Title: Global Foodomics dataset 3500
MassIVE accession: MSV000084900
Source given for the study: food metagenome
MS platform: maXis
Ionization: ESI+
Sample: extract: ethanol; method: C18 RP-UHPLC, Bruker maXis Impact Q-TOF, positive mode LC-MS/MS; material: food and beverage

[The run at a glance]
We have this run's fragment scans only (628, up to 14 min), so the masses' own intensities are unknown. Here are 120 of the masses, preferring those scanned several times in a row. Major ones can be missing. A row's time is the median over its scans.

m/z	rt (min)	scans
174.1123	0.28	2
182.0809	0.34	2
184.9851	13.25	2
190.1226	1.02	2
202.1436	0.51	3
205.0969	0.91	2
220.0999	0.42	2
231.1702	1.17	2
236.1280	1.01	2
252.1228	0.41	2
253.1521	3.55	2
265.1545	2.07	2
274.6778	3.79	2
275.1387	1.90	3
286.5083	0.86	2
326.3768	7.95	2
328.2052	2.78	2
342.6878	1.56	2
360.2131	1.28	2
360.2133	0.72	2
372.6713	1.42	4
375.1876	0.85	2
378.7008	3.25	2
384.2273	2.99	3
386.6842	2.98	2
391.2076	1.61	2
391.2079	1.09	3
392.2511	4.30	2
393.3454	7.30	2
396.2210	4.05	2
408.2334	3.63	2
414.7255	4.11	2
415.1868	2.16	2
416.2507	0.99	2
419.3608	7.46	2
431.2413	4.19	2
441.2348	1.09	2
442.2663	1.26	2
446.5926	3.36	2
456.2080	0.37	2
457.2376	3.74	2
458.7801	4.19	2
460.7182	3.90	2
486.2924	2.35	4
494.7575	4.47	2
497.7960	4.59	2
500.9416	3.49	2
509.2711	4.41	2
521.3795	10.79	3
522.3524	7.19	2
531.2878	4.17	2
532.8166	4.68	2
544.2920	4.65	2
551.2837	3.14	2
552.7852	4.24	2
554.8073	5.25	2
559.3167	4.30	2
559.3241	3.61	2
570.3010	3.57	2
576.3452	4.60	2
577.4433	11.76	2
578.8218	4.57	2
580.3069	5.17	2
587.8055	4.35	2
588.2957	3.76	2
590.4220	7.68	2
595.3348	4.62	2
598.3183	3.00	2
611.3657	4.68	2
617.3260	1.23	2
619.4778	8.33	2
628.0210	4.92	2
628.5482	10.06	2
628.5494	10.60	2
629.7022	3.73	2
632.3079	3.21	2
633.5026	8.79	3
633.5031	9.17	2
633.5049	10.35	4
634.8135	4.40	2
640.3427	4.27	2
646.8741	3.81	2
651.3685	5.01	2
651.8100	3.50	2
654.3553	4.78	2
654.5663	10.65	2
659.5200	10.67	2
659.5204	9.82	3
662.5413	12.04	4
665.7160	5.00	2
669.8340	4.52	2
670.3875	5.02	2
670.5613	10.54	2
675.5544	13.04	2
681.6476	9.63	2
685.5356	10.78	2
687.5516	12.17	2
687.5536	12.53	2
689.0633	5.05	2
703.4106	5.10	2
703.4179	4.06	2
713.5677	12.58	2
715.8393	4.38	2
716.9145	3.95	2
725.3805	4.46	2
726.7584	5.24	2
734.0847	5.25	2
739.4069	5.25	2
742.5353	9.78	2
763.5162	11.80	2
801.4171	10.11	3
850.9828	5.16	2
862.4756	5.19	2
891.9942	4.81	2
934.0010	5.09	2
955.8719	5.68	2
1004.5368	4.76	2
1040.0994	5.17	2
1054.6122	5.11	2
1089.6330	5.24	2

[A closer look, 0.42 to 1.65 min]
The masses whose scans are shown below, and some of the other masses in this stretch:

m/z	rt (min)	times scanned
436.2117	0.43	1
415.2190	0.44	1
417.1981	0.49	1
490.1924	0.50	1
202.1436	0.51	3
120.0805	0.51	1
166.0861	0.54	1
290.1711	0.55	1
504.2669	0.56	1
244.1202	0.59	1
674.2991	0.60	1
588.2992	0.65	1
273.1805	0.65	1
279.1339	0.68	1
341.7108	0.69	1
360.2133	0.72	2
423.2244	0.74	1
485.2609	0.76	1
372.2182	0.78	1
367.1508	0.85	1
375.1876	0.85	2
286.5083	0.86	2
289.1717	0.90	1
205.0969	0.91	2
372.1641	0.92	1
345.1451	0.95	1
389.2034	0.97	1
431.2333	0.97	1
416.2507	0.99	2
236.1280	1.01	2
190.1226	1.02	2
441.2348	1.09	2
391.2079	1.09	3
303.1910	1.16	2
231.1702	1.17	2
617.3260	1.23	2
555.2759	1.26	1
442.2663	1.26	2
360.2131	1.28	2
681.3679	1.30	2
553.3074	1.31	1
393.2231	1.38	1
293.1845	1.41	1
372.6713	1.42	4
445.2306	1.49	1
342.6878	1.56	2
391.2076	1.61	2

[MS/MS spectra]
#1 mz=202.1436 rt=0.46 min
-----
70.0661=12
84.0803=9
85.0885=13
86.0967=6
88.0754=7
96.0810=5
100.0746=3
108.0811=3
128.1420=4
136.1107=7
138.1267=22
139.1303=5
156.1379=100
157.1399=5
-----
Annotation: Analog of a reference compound (CC(C)CC(NCCCCCC(=O)O)C(=O)O); mass difference -44.0262, -C2H4O. So [M+H]+ of C10H19NO3. The link is tentative.
Annotated peaks: 86.0967 C5H12N+; 88.0754 C4H10NO+; 96.0810 C6H10N+; 138.1267 C9H16N+ (CH2O2 + H2O lost); 156.1379 C9H18NO+ (CH2O2 lost)

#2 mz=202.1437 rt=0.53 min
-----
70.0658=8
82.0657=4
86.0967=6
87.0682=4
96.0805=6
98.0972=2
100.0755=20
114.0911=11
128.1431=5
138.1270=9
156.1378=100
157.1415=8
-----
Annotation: Ion C10H20NO3+, likely [M+H]+ of C10H19NO3; structure open. (p = 0.97). Class: Carboxylic acids and derivatives.
Annotated peaks: 70.0658 C4H8N+; 86.0967 C5H12N+; 96.0805 C6H10N+; 100.0755 C5H10NO+; 114.0911 C6H12NO+ (C4H8O2 lost); 128.1431 C8H18N+ (C2H2O3 lost); 138.1270 C9H16N+ (CH2O2 + H2O lost); 156.1378 C9H18NO+ (CH2O2 lost)
Ranked candidates for C10H19NO3 [M+H]+: CC(=O)C(C)NC(CC(C)C)C(=O)O (in silico) 8%; CCC(C)C(NC(C)C(C)=O)C(=O)O (in silico) 7%; not listed 85%

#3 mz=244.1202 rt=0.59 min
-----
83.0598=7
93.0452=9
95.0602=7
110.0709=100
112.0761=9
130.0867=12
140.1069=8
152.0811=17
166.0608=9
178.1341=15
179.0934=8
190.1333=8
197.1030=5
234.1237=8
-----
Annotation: Fragments with one fitting formula: 152.0811 C7H10N3O+, 140.1069 C8H14NO+, 110.0709 C5H8N3+, 95.0602 C5H7N2+, 83.0598 C4H7N2+. Possible markers: 110.0709 (histidine immonium).

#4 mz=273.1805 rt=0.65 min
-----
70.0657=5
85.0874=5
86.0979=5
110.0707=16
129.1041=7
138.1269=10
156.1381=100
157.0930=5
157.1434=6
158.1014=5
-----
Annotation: Tentative composition C13H25N2O4+. This ion alone may not settle the call. (p = 0.54).
Annotated peaks: 70.0657 C4H8N+; 138.1269 C9H16N+; 156.1381 C9H18NO+

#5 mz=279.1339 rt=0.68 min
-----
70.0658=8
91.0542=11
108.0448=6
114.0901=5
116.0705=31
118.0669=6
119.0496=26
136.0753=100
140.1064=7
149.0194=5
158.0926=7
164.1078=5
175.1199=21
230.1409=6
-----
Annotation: Tentatively tyrosyl-proline, NC(Cc1ccc(O)cc1)C(=O)N1CCCC1C(=O)O or a related isomer (C14H18N2O4, [M+H]+). (p = 0.58). Class: Carboxylic acids and derivatives.
Annotated peaks: 70.0658 C4H8N+; 91.0542 C7H7+; 108.0448 C6H6NO+; 114.0901 C6H12NO+; 116.0705 C5H10NO2+; 119.0496 C8H7O+; 136.0753 C8H10NO+; 140.1064 C8H14NO+

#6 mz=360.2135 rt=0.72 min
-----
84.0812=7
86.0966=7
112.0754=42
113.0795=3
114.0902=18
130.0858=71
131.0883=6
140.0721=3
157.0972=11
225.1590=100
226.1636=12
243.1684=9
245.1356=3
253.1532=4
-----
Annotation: Ion C16H30N3O6+, likely [M+H]+ of C16H29N3O6; structure open. A better scan would help confirm this. (p = 0.84).
Annotated peaks: 84.0812 C5H10N+; 86.0966 C5H12N+; 112.0754 C6H10NO+; 114.0902 C6H12NO+; 130.0858 C6H12NO2+; 157.0972 C7H13N2O2+; 225.1590 C12H21N2O2+; 243.1684 C12H23N2O3+; 253.1532 C13H21N2O3+
Ranked candidates for C16H29N3O6 [M+H]+: Leu-Val-Glu, CC(C)CC(N)C(=O)NC(C(=O)NC(CCC(=O)O)C(=O)O)C(C)C 7%; Ile-Val-Glu, CCC(C)C(N)C(=O)NC(C(=O)NC(CCC(=O)O)C(=O)O)C(C)C 5%; not listed 88%

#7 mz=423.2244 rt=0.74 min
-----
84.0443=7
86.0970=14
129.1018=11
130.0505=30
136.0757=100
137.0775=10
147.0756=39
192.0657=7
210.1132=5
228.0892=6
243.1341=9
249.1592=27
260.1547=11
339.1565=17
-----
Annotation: Tentatively Tyr-Leu-Gln, CC(C)CC(NC(=O)C(N)Cc1ccc(O)cc1)C(=O)NC(CCC(N)=O)C(=O)O or a related isomer (C20H30N4O6, [M+H]+). (p = 0.52).
Annotated peaks: 84.0443 C4H6NO+; 86.0970 C5H12N+; 129.1018 C6H13N2O+; 136.0757 C8H10NO+; 147.0756 C5H11N2O3+; 192.0657 C10H10NO3+; 243.1341 C11H19N2O4+; 249.1592 C14H21N2O2+; 339.1565 C19H21N3O3+•
Ranked candidates for C20H30N4O6 [M+H]+: Tyr-Leu-Gln, CC(C)CC(NC(=O)C(N)Cc1ccc(O)cc1)C(=O)NC(CCC(N)=O)C(=O)O 17%; not listed 83%

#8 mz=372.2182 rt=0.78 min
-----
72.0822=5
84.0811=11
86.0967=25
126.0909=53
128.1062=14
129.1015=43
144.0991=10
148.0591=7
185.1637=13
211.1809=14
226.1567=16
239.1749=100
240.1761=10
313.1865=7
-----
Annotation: Fragments with one fitting formula: 126.0909 C7H12NO+, 86.0967 C5H12N+, 84.0811 C5H10N+. Possible markers: 86.0967 (leucine or isoleucine immonium).

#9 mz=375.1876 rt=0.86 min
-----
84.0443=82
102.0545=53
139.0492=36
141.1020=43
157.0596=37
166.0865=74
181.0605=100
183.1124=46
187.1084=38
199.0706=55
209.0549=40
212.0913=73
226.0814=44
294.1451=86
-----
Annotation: Tentatively Glu-Asn-Leu, CC(C)CC(NC(=O)C(CC(N)=O)NC(=O)C(N)CCC(=O)O)C(=O)O or a related isomer (C15H26N4O7, [M+H]+). (p = 0.51).
Annotated peaks: 84.0443 C4H6NO+; 102.0545 C4H8NO2+; 139.0492 C6H7N2O2+; 141.1020 C7H13N2O+; 157.0596 C6H9N2O3+; 166.0865 C9H12NO2+; 181.0605 C8H9N2O3+; 183.1124 C9H15N2O2+; 199.0706 C8H11N2O4+; 212.0913 C10H14NO4+; 226.0814 C9H12N3O4+; 294.1451 C14H20N3O4+
Ranked candidates for C15H26N4O7 [M+H]+: Glu-Asn-Leu, CC(C)CC(NC(=O)C(CC(N)=O)NC(=O)C(N)CCC(=O)O)C(=O)O 21%; Glu-Asn-Ile, CCC(C)C(NC(=O)C(CC(N)=O)NC(=O)C(N)CCC(=O)O)C(=O)O 7%; not listed 72%

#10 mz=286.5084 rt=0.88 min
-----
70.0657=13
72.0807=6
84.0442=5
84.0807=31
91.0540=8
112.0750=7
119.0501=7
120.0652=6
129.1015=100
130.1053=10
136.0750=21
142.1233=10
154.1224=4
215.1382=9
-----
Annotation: Fragments with one fitting formula: 84.0807 C5H10N+, 72.0807 C4H10N+. Possible markers: 84.0807 (lysine or pipecolate immonium).

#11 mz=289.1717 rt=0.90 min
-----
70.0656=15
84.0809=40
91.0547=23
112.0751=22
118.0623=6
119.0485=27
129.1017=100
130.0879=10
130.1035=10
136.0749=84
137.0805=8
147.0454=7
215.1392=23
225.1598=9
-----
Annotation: Fragments with one fitting formula: 84.0809 C5H10N+, 70.0656 C4H8N+. Possible markers: 84.0809 (lysine or pipecolate immonium).

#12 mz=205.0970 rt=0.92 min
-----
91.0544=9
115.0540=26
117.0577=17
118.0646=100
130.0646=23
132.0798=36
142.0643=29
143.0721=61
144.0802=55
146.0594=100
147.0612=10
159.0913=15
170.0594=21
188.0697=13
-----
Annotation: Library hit: Tryptophan; C11H12N2O2; [M+H]+; NC(Cc1c[nH]c2ccccc12)C(=O)O.
Annotated peaks: 91.0544 C7H7+; 115.0540 C9H7+ (C2H6N2O2 lost); 117.0577 C8H7N+•; 118.0646 C8H8N+ (piece *c1c[nH]c2ccccc12); 130.0646 C9H8N+ indolylmethyl (quinolinium); 132.0798 C9H10N+ (piece *Cc1c[nH]c2ccccc12); 142.0643 C10H8N+ (CH5NO2 lost); 143.0721 C10H9N+•; 144.0802 C10H10N+ (CH3NO2 lost); 146.0594 C9H8NO+ (C2H5NO lost); 159.0913 C10H11N2+ tryptophan immonium; 170.0594 C11H8NO+ (H2O + NH3 lost); 188.0697 C11H10NO2+ (NH3 lost)

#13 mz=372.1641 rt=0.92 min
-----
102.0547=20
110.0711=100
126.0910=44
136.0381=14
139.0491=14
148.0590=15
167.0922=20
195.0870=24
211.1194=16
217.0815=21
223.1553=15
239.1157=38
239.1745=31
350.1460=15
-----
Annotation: Fragments with one fitting formula: 167.0922 C7H11N4O+, 139.0491 C6H7N2O2+, 126.0910 C7H12NO+, 102.0547 C4H8NO2+.

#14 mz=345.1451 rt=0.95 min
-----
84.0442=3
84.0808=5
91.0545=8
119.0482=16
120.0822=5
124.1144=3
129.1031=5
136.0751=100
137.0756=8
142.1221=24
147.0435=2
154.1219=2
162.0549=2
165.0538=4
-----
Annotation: Tentatively Tyr-Tyr, NC(Cc1ccc(O)cc1)C(=O)NC(Cc1ccc(O)cc1)C(=O)O or a related isomer (C18H20N2O5, [M+H]+). (p = 0.67).
Annotated peaks: 84.0808 C5H10N+; 91.0545 C7H7+; 119.0482 C8H7O+; 136.0751 C8H10NO+; 142.1221 C8H16NO+; 165.0538 C9H9O3+

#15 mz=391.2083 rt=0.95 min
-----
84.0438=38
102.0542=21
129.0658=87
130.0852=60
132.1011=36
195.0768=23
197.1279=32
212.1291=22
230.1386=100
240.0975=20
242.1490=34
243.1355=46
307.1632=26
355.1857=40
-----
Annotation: Tentative composition C17H31N2O8+. A better scan would help confirm this. (p = 0.74).
Annotated peaks: 84.0438 C4H6NO+; 102.0542 C4H8NO2+; 129.0658 C5H9N2O2+; 130.0852 C6H12NO2+; 132.1011 C6H14NO2+; 197.1279 C10H17N2O2+; 212.1291 C14H16N2+•; 230.1386 C11H20NO4+; 240.0975 C12H16O5+•; 307.1632 C16H23N2O4+; 355.1857 C17H27N2O6+ (2 H2O lost)

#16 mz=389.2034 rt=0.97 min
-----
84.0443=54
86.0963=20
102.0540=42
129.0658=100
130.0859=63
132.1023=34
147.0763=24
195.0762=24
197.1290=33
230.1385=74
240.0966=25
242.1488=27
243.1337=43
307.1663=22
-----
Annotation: Tentatively Glu-Gln-Leu, CC(C)CC(NC(=O)C(CCC(N)=O)NC(=O)C(N)CCC(=O)O)C(=O)O or a related isomer (C16H28N4O7, [M+H]+). (p = 0.51).
Annotated peaks: 84.0443 C4H6NO+; 86.0963 C5H12N+; 102.0540 C4H8NO2+; 129.0658 C5H9N2O2+; 130.0859 C6H12NO2+; 132.1023 C6H14NO2+; 147.0763 C5H11N2O3+; 195.0762 C9H11N2O3+; 230.1385 C11H20NO4+; 240.0966 C10H14N3O4+; 242.1488 C11H20N3O3+; 243.1337 C11H19N2O4+
Ranked candidates for C16H28N4O7 [M+H]+: Glu-Gln-Leu, CC(C)CC(NC(=O)C(CCC(N)=O)NC(=O)C(N)CCC(=O)O)C(=O)O 23%; Glu-Gln-Ile, CCC(C)C(NC(=O)C(CCC(N)=O)NC(=O)C(N)CCC(=O)O)C(=O)O 6%; Gln-Glu-Leu, CC(C)CC(NC(=O)C(CCC(=O)O)NC(=O)C(N)CCC(N)=O)C(=O)O 3%; not listed 68%

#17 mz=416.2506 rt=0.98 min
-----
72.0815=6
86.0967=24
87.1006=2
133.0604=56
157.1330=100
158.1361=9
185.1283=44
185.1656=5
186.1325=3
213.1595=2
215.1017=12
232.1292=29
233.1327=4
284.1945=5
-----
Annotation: Ion C18H34N5O6+, likely [M+H]+ of C18H33N5O6; structure open. (p = 1.00).
Annotated peaks: 72.0815 C4H10N+; 86.0967 C5H12N+; 133.0604 C4H9N2O3+; 157.1330 C8H17N2O+; 185.1283 C9H17N2O2+; 215.1017 C9H15N2O4+; 232.1292 C9H18N3O4+
Ranked candidates for C18H33N5O6 [M+H]+: CC(C)CC(NC(=O)C(C)N)C(=O)NC(C(=O)NC(CC(N)=O)C(=O)O)C(C)C (in silico) 7%; CCC(C)C(NC(=O)C(C)N)C(=O)NC(C(=O)NC(CC(N)=O)C(=O)O)C(C)C (in silico) 4%; not listed 89%

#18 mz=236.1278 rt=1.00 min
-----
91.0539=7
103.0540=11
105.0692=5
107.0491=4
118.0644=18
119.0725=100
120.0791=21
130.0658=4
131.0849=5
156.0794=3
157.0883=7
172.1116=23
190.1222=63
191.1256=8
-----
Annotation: Ion C13H18NO3+, likely [M+H]+ of C13H17NO3; structure open. (p = 0.95).
Annotated peaks: 91.0539 C7H7+; 103.0540 C8H7+; 105.0692 C8H9+; 118.0644 C8H8N+; 119.0725 C8H9N+•; 131.0849 C10H11+; 172.1116 C12H14N+ (CH2O2 + H2O lost); 190.1222 C12H16NO+ (CH2O2 lost)
Ranked candidates for C13H17NO3 [M+H]+: CC(=O)C(C)NC(Cc1ccccc1)C(=O)O (in silico) 19%; not listed 81%

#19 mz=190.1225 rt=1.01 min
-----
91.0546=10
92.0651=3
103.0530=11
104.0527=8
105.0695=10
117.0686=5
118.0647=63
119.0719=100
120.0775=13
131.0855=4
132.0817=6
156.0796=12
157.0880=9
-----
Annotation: Composition C12H16NO+; not identified further. May be an in-source fragment. (p = 0.99).
Annotated peaks: 91.0546 C7H7+ (C5H9NO lost); 103.0530 C8H7+ (C4H9NO lost); 105.0695 C8H9+ (C4H7NO lost); 117.0686 C9H9+ (C3H7NO lost); 118.0647 C8H8N+ (C4H8O lost); 119.0719 C8H9N+•; 131.0855 C10H11+ (C2H5NO lost); 156.0796 C11H10N+

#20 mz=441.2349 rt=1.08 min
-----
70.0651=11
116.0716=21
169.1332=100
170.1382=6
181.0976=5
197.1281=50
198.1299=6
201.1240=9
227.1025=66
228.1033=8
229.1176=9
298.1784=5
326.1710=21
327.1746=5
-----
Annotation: Ion C20H33N4O7+, likely [M+H]+ of C20H32N4O7; structure open. (p = 0.99).
Annotated peaks: 70.0651 C4H8N+; 169.1332 C9H17N2O+; 197.1281 C10H17N2O2+; 227.1025 C10H15N2O4+; 229.1176 C10H17N2O4+; 298.1784 C19H24NO2+; 326.1710 C15H24N3O5+
Ranked candidates for C20H32N4O7 [M+H]+: CC(C)C(NC(=O)C1CCCN1)C(=O)NC(CCC(=O)O)C(=O)N1CCCC1C(=O)O (in silico) 22%; not listed 78%

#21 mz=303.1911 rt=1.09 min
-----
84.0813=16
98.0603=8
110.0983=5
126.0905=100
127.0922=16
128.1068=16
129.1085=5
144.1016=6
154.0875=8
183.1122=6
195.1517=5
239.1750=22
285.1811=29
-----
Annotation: Ion C14H27N2O5+, likely [M+H]+ of C14H26N2O5; structure open. (p = 0.91).
Annotated peaks: 84.0813 C5H10N+; 98.0603 C5H8NO+; 126.0905 C7H12NO+; 128.1068 C7H14NO+; 144.1016 C7H14NO2+; 183.1122 C9H15N2O2+; 239.1750 C13H23N2O2+ (CH2O2 + H2O lost); 285.1811 C14H25N2O4+ (H2O lost)

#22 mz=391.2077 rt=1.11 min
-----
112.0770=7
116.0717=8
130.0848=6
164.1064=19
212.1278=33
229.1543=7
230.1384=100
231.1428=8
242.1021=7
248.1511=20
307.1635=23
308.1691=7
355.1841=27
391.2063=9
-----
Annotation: Ion C17H31N2O8+, likely [M+H]+ of C17H30N2O8; structure open. (p = 0.92).
Annotated peaks: 130.0848 C6H12NO2+; 164.1064 C10H14NO+; 212.1278 C11H18NO3+; 229.1543 C11H21N2O3+; 230.1384 C11H20NO4+; 242.1021 C11H16NO5+; 248.1511 C14H20N2O2+•; 307.1635 C16H23N2O4+; 355.1841 C17H27N2O6+ (2 H2O lost); 391.2063 C17H31N2O8+ precursor
Ranked candidates for C17H30N2O8 [M+H]+: CC(C)CC(NCC(=O)C(O)C(O)C(O)CO)C(=O)N1CCCC1C(=O)O (in silico) 17%; CCC(C)C(NCC(=O)C(O)C(O)C(O)CO)C(=O)N1CCCC1C(=O)O (in silico) 3%; not listed 80%

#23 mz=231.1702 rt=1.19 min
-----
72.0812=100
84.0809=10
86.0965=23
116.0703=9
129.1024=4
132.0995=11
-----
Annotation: Ion C11H23N2O3+, likely [M+H]+ of C11H22N2O3; structure open. (p = 0.96).
Annotated peaks: 72.0812 C4H10N+; 84.0809 C5H10N+; 86.0965 C5H12N+; 116.0703 C5H10NO2+; 129.1024 C6H13N2O+

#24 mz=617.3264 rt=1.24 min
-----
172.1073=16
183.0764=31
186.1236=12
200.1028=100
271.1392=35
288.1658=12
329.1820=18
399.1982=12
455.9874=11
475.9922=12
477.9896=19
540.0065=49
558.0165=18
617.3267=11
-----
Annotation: Ion C25H45N8O10+, likely [M+H]+ of C25H44N8O10; structure open. (p = 0.97).
Annotated peaks: 172.1073 C7H14N3O2+; 183.0764 C8H11N2O3+; 186.1236 C8H16N3O2+; 200.1028 C8H14N3O3+; 288.1658 C11H22N5O4+; 617.3267 C25H45N8O10+ precursor

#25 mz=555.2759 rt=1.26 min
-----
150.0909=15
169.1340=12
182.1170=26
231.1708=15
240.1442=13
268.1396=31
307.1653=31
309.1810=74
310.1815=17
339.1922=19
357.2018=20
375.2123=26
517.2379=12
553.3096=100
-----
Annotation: Precursor loses C6H12O6 to 375.2123, C12H20O10 to 231.1708. Fragments with one fitting formula: 150.0909 C9H12NO+.

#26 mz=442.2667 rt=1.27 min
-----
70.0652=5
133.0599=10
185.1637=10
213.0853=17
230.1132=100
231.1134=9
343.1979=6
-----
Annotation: Ion C20H36N5O6+, likely [M+H]+ of C20H35N5O6; structure open. (p = 0.99).
Annotated peaks: 70.0652 C4H8N+; 133.0599 C4H9N2O3+; 185.1637 C10H21N2O+; 230.1132 C9H16N3O4+
Ranked candidates for C20H35N5O6 [M+H]+: CCC(C)C(N)C(=O)NC(C(=O)N1CCCC1C(=O)NC(CC(N)=O)C(=O)O)C(C)C (in silico) 10%; CC(C)CC(N)C(=O)NC(C(=O)N1CCCC1C(=O)NC(CC(N)=O)C(=O)O)C(C)C (in silico) 7%; not listed 83%

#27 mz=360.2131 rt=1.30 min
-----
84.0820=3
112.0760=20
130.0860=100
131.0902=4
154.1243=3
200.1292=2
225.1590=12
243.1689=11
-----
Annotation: Ion C16H30N3O6+, likely [M+H]+ of C16H29N3O6; structure open. A better scan would help confirm this. (p = 0.80).
Annotated peaks: 112.0760 C6H10NO+; 130.0860 C6H12NO2+; 225.1590 C12H21N2O2+; 243.1689 C12H23N2O3+
Ranked candidates for C16H29N3O6 [M+H]+: Ile-Ile-Asp, CCC(C)C(N)C(=O)NC(C(=O)NC(CC(=O)O)C(=O)O)C(C)CC 8%; Ile-Leu-Asp, CCC(C)C(N)C(=O)NC(CC(C)C)C(=O)NC(CC(=O)O)C(=O)O 6%; Leu-Ile-Asp, CCC(C)C(NC(=O)C(N)CC(C)C)C(=O)NC(CC(=O)O)C(=O)O 6%; Leu-Leu-Asp, CC(C)CC(N)C(=O)NC(CC(C)C)C(=O)NC(CC(=O)O)C(=O)O 5%; not listed 75%

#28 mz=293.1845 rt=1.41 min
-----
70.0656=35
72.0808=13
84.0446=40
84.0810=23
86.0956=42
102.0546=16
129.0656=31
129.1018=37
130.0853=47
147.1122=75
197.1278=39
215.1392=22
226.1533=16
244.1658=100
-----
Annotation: Fragments with one fitting formula: 147.1122 C6H15N2O2+, 129.1018 C6H13N2O+, 129.0656 C5H9N2O2+, 102.0546 C4H8NO2+, 86.0956 C5H12N+, 84.0810 C5H10N+, 84.0446 C4H6NO+, 72.0808 C4H10N+, 70.0656 C4H8N+. Possible markers: 86.0956 (leucine or isoleucine immonium), 84.0810 (lysine or pipecolate immonium), 84.0446 (glutamate or glutamine fragment).

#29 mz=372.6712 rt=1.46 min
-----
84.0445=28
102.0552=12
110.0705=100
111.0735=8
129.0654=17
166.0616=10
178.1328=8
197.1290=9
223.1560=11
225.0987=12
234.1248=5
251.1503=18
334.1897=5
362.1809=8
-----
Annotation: Fragments with one fitting formula: 129.0654 C5H9N2O2+, 110.0705 C5H8N3+, 102.0552 C4H8NO2+, 84.0445 C4H6NO+. Possible markers: 110.0705 (histidine immonium), 84.0445 (glutamate or glutamine fragment).

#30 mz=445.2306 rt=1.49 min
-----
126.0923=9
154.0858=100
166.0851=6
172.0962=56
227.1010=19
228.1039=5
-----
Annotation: Formula candidates: C17H38N2O9P+ 0.16. Fragments with one fitting formula: 154.0858 C8H12NO2+.

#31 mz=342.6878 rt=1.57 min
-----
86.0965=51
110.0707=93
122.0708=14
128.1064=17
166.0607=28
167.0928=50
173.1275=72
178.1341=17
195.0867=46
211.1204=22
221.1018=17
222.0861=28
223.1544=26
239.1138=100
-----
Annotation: Fragments with one fitting formula: 128.1064 C7H14NO+, 122.0708 C6H8N3+, 110.0707 C5H8N3+, 86.0965 C5H12N+. Possible markers: 110.0707 (histidine immonium), 86.0965 (leucine or isoleucine immonium).

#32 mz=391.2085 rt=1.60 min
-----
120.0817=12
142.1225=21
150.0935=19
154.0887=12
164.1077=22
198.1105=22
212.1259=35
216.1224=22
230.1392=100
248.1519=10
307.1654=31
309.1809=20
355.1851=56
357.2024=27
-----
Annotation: Tentative composition C17H31N2O8+. A better scan would help confirm this.

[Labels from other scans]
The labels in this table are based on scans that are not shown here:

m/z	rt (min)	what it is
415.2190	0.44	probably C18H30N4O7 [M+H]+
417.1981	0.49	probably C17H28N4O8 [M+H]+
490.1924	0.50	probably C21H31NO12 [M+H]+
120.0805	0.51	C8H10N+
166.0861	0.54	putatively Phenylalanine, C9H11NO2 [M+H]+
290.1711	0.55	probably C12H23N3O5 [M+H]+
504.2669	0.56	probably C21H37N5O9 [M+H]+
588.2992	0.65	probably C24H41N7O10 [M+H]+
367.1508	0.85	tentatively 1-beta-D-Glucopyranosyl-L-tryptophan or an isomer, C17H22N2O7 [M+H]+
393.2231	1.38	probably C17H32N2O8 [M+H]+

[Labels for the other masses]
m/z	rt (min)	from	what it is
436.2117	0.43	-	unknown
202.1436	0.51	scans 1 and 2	probably C10H19NO3 [M+H]+
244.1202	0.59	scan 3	unknown
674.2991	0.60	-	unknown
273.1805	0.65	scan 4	tentatively C13H25N2O4+
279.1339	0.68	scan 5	tentatively tyrosyl-proline or an isomer, C14H18N2O4 [M+H]+
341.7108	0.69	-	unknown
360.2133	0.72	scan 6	probably C16H29N3O6 [M+H]+
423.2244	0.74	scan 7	tentatively Tyr-Leu-Gln or an isomer, C20H30N4O6 [M+H]+
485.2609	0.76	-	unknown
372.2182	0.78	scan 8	unknown
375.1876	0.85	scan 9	tentatively Glu-Asn-Leu or an isomer, C15H26N4O7 [M+H]+
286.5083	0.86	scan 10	unknown
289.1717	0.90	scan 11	unknown
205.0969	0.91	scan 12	putatively Tryptophan, C11H12N2O2 [M+H]+
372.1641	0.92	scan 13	unknown
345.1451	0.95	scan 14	tentatively Tyr-Tyr or an isomer, C18H20N2O5 [M+H]+
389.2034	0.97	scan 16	tentatively Glu-Gln-Leu or an isomer, C16H28N4O7 [M+H]+
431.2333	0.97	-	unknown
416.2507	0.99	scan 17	probably C18H33N5O6 [M+H]+
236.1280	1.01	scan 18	probably C13H17NO3 [M+H]+
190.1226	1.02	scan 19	C12H16NO+
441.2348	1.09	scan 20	probably C20H32N4O7 [M+H]+
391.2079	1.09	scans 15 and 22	probably C17H30N2O8 [M+H]+
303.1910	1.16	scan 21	probably C14H26N2O5 [M+H]+
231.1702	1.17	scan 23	probably C11H22N2O3 [M+H]+
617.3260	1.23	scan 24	probably C25H44N8O10 [M+H]+
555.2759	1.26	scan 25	unknown
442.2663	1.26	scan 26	probably C20H35N5O6 [M+H]+
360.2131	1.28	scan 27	probably C16H29N3O6 [M+H]+
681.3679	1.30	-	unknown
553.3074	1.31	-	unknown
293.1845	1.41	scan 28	unknown
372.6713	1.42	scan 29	unknown
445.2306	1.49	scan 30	unknown
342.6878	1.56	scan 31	unknown
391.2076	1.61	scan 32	tentatively C17H31N2O8+